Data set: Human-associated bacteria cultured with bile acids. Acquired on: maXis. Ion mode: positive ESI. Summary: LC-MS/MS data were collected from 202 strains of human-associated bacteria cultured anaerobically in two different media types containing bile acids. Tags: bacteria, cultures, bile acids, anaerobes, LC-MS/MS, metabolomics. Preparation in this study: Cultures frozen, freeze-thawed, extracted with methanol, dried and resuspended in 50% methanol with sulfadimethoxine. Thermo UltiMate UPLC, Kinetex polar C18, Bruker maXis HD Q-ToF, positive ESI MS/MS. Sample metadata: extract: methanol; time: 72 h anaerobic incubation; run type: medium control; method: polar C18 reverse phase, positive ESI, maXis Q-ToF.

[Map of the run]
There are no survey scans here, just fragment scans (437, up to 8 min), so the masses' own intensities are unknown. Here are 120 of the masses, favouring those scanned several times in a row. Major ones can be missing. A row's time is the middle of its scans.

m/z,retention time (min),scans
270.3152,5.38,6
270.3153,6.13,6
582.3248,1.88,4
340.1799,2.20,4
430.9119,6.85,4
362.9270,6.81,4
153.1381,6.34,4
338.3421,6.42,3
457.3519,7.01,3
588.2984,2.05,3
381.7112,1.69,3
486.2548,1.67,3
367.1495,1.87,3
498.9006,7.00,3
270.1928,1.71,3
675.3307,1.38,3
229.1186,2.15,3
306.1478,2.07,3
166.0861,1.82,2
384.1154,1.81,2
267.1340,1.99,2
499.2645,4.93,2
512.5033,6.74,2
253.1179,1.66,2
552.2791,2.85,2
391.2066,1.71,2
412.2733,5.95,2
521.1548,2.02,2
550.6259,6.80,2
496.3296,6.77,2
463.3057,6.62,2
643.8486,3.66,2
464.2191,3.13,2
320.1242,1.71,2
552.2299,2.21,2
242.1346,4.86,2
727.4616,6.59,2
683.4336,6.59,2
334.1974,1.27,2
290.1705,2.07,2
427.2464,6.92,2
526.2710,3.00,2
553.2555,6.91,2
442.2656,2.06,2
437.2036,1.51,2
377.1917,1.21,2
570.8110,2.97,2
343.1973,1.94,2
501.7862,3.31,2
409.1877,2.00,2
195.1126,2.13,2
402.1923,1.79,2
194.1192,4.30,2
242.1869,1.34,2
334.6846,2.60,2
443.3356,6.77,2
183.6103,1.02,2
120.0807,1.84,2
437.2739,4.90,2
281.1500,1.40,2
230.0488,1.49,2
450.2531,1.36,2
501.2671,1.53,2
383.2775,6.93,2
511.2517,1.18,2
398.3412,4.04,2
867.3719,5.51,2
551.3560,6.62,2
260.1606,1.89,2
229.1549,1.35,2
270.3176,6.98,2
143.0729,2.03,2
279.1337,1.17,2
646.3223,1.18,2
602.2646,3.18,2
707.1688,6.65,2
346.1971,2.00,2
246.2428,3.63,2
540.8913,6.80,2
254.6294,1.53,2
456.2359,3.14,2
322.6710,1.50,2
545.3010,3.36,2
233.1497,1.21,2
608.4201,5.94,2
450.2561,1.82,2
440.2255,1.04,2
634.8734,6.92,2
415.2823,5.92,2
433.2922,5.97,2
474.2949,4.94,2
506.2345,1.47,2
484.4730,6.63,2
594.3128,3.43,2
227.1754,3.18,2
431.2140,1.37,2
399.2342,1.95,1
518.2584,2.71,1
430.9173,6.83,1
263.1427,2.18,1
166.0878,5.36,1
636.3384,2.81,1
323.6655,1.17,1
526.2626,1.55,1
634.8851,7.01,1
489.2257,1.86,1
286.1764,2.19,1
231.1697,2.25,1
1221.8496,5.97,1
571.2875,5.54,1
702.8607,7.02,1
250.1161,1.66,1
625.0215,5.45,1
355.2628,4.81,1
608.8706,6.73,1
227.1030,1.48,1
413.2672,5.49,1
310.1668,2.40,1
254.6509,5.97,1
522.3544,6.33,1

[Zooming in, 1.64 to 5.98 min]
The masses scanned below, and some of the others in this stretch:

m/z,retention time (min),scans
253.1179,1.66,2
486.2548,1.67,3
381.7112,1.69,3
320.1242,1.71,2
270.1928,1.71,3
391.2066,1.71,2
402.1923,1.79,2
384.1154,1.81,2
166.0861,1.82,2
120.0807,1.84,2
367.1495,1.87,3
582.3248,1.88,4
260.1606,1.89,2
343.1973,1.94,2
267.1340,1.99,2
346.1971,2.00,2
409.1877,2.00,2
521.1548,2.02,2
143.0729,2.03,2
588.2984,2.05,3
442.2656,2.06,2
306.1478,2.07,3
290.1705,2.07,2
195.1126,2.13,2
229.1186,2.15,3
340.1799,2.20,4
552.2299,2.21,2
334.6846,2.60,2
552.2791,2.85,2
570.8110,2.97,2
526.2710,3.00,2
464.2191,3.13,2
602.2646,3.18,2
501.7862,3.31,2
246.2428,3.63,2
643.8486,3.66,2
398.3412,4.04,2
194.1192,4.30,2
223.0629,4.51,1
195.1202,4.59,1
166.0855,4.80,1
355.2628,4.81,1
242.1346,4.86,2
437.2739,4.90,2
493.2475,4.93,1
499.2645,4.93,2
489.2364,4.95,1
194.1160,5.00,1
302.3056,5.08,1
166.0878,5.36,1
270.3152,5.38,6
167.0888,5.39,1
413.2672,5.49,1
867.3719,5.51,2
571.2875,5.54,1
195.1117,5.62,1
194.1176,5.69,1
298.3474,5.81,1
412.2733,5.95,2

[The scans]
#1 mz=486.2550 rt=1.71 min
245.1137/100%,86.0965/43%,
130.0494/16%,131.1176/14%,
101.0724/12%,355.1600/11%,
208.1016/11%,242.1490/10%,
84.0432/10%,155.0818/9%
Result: Ion formula probably C21H36N5O8+.
Candidates for C21H35N5O8 [M+H]+, with the chance of each: 4% CCC(C)C(NC(=O)C(N)CCC(N)=O)C(=O)NC(CCC(=O)O)C(=O)N1CCCC1C(=O)O (in silico); 3% CC(C)CC(N)C(=O)NC(CCC(N)=O)C(=O)N1CCCC1C(=O)NC(CCC(=O)O)C(=O)O (in silico); 3% CC(C)CC(N)C(=O)NC(CCC(N)=O)C(=O)NC(CCC(=O)O)C(=O)N1CCCC1C(=O)O (in silico); 90% none of these

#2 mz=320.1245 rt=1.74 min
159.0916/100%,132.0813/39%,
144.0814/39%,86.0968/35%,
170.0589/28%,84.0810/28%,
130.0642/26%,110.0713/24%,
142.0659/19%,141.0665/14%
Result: [M+H]+ of C15H17N3O5; probably Tryptophyl-Aspartate, NC(Cc1c[nH]c2ccccc12)C(=O)NC(CC(=O)O)C(=O)O or a near isomer. Class: Carboxylic acids and derivatives.

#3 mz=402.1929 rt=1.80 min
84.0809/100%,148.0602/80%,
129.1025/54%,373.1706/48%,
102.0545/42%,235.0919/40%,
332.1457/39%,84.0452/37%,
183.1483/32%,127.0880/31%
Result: Small ions: 129.1025 C6H13N2O+, 102.0545 C4H8NO2+, 84.0809 C5H10N+, 84.0452 C4H6NO+. Often a marker: 84.0809 (lysine or pipecolate immonium), 84.0452 (glutamate or glutamine fragment); isomers are possible. No formula scored well. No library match.

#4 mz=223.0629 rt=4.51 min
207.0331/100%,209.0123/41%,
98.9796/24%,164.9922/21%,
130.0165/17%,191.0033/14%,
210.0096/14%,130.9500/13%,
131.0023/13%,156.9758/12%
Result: Ion formula probably C9H19S3+. A better scan would help confirm this. Much of the strong signal is not assigned to this ion.

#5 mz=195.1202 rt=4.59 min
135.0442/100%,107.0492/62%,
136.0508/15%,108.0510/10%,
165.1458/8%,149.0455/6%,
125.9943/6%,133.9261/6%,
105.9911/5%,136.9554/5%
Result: The ion is C11H16NO2+. The selected precursor is its M+1 isotope peak.

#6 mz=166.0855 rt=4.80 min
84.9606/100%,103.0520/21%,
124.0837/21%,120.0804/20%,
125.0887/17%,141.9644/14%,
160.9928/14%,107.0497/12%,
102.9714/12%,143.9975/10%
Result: Precursor loses CH2O2 to 120.0804. Ion formula probably C9H12NO2+. A better scan would help confirm this. Much of the strong signal is not assigned to this ion.

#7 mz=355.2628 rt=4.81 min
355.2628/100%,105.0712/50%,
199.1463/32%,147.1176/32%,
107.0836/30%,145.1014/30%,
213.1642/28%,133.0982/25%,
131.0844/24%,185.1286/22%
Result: Ion formula probably C24H35O2+.

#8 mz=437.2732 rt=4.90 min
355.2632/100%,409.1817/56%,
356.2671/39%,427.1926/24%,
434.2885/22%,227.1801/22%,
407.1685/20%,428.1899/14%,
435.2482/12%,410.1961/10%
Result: Ion formula probably C25H41O4S+. A better scan would help confirm this. Much of the strong signal is not assigned to this ion.

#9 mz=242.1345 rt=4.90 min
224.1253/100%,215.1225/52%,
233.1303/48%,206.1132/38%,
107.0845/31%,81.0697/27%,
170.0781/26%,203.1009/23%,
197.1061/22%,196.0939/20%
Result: Precursor loses HCN to 215.1225, 2 H2O to 206.1132. No formula scored well. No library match.

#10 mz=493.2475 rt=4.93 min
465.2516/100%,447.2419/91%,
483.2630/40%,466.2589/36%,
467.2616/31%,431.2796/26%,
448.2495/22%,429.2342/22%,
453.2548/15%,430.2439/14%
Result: Precursor loses CO to 465.2516, CH2O2 to 447.2419. Ion formula probably C27H33N4O5+. A better scan would help confirm this.

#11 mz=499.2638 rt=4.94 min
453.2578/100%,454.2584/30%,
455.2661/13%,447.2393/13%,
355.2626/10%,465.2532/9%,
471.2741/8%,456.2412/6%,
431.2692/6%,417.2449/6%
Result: Precursor loses CH2O2 to 453.2578. Ion formula probably C27H40NaO7+. A better scan would help confirm this.

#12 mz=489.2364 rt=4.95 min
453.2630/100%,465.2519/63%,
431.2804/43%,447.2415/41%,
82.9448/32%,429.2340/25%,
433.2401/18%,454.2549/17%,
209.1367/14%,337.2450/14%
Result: No formula scored well. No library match.

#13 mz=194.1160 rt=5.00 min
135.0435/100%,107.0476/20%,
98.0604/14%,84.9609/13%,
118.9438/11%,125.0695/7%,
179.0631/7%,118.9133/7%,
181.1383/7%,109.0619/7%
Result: Precursor loses C3H9N to 135.0435. Small ions: 98.0604 C5H8NO+. No formula scored well. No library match.

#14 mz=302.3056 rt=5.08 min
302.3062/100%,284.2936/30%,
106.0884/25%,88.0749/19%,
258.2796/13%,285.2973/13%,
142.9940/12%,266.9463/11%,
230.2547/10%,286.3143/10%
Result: Precursor loses H2O to 284.2936. The ion is C18H40NO2+.

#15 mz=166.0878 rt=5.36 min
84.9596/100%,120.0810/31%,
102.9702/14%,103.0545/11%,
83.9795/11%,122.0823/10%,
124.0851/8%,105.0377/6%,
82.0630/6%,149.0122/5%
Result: Small ions: 120.0810 C8H10N+, 103.0545 C8H7+. Often a marker: 120.0810 (phenylalanine immonium); isomers are possible. No formula scored well. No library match.

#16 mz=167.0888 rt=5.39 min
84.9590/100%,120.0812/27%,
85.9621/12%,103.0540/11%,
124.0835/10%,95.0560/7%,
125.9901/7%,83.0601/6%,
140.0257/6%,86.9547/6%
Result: Ion formula probably C9H12NO2+. The selected precursor is its M+1 isotope peak.

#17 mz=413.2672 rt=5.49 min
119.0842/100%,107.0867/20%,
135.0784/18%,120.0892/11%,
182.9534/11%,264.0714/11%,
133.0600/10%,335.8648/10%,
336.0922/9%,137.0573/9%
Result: Ion formula probably C24H38NaO4+. A better scan would help confirm this.

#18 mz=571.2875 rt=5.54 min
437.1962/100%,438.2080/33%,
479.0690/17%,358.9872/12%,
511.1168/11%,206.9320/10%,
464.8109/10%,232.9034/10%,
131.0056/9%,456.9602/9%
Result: Ion formula probably C32H43O9+. A better scan would help confirm this.

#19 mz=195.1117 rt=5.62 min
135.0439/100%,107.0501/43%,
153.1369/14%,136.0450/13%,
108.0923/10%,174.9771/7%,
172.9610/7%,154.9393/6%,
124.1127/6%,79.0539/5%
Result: The ion is C10H15N2O2+. A better scan would help confirm this.

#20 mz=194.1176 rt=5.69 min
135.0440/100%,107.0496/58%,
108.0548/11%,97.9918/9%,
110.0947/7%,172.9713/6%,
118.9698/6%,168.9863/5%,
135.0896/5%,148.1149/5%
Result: Precursor loses C3H9N to 135.0440. The ion is C11H16NO2+. A better scan would help confirm this.
Candidates for C11H16NO2 [M]+, with the chance of each: 24% (4-carboxyphenyl)methyl-trimethylazanium, C[N+](C)(C)Cc1ccc(C(=O)O)cc1; 76% none of these

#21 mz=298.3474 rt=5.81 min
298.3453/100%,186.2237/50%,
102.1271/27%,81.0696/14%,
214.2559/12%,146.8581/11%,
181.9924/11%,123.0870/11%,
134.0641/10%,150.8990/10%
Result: Ion formula probably C20H44N+.

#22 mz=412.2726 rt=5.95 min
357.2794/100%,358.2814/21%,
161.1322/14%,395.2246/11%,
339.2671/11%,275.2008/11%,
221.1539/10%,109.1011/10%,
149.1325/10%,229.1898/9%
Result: Small ions: 161.1322 C12H17+, 149.1325 C11H17+, 109.1011 C8H13+. No formula scored well. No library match.

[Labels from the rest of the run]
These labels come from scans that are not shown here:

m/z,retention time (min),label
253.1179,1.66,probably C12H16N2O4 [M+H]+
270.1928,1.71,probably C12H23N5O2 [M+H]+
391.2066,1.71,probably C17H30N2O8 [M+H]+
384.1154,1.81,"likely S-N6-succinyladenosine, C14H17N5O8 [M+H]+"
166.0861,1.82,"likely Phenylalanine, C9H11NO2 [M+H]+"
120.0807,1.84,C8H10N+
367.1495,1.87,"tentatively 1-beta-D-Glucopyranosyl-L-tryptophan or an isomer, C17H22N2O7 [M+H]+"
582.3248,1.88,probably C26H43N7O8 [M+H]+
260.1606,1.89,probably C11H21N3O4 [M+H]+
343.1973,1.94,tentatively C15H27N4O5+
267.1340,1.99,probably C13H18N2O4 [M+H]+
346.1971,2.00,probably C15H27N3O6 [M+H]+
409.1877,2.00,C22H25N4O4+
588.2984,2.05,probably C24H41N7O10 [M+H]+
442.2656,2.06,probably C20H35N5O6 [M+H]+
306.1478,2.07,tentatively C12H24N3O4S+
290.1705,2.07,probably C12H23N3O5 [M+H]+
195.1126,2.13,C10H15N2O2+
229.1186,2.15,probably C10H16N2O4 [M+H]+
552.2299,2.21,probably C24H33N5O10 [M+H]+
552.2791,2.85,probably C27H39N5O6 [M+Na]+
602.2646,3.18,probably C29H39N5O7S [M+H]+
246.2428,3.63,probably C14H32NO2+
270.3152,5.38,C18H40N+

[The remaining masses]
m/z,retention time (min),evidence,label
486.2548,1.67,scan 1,tentatively C21H36N5O8+
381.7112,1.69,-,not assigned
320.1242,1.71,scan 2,"likely Tryptophyl-Aspartate or an isomer, C15H17N3O5 [M+H]+"
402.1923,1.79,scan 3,not assigned
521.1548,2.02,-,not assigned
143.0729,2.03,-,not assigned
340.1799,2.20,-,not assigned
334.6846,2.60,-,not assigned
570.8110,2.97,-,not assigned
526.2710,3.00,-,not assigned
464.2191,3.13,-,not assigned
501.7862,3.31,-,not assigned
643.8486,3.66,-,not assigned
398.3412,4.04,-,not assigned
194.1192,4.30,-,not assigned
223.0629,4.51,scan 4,tentatively C9H19S3+ (the spectrum may be mixed)
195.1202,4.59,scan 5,perhaps an isotope peak of C11H16NO2+
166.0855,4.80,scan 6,tentatively C9H12NO2+ (the spectrum may be mixed)
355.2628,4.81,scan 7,tentatively C24H35O2+
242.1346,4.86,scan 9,not assigned
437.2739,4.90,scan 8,tentatively C25H41O4S+ (the spectrum may be mixed)
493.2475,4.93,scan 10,tentatively C27H33N4O5+
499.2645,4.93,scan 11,tentatively C27H40NaO7+
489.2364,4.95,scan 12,not assigned
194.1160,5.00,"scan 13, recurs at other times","not assigned (perhaps background, or a peak's tail)"
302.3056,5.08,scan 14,probably C18H40NO2+
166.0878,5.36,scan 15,not assigned
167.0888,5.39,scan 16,perhaps an isotope peak of C9H12NO2+
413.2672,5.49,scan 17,tentatively C24H38NaO4+
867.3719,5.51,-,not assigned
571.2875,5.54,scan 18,tentatively C32H43O9+
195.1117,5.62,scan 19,probably C10H15N2O2+
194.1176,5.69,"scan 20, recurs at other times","probably C11H16NO2+ (perhaps background, or a peak's tail)"
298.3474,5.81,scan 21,tentatively C20H44N+
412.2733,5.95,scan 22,not assigned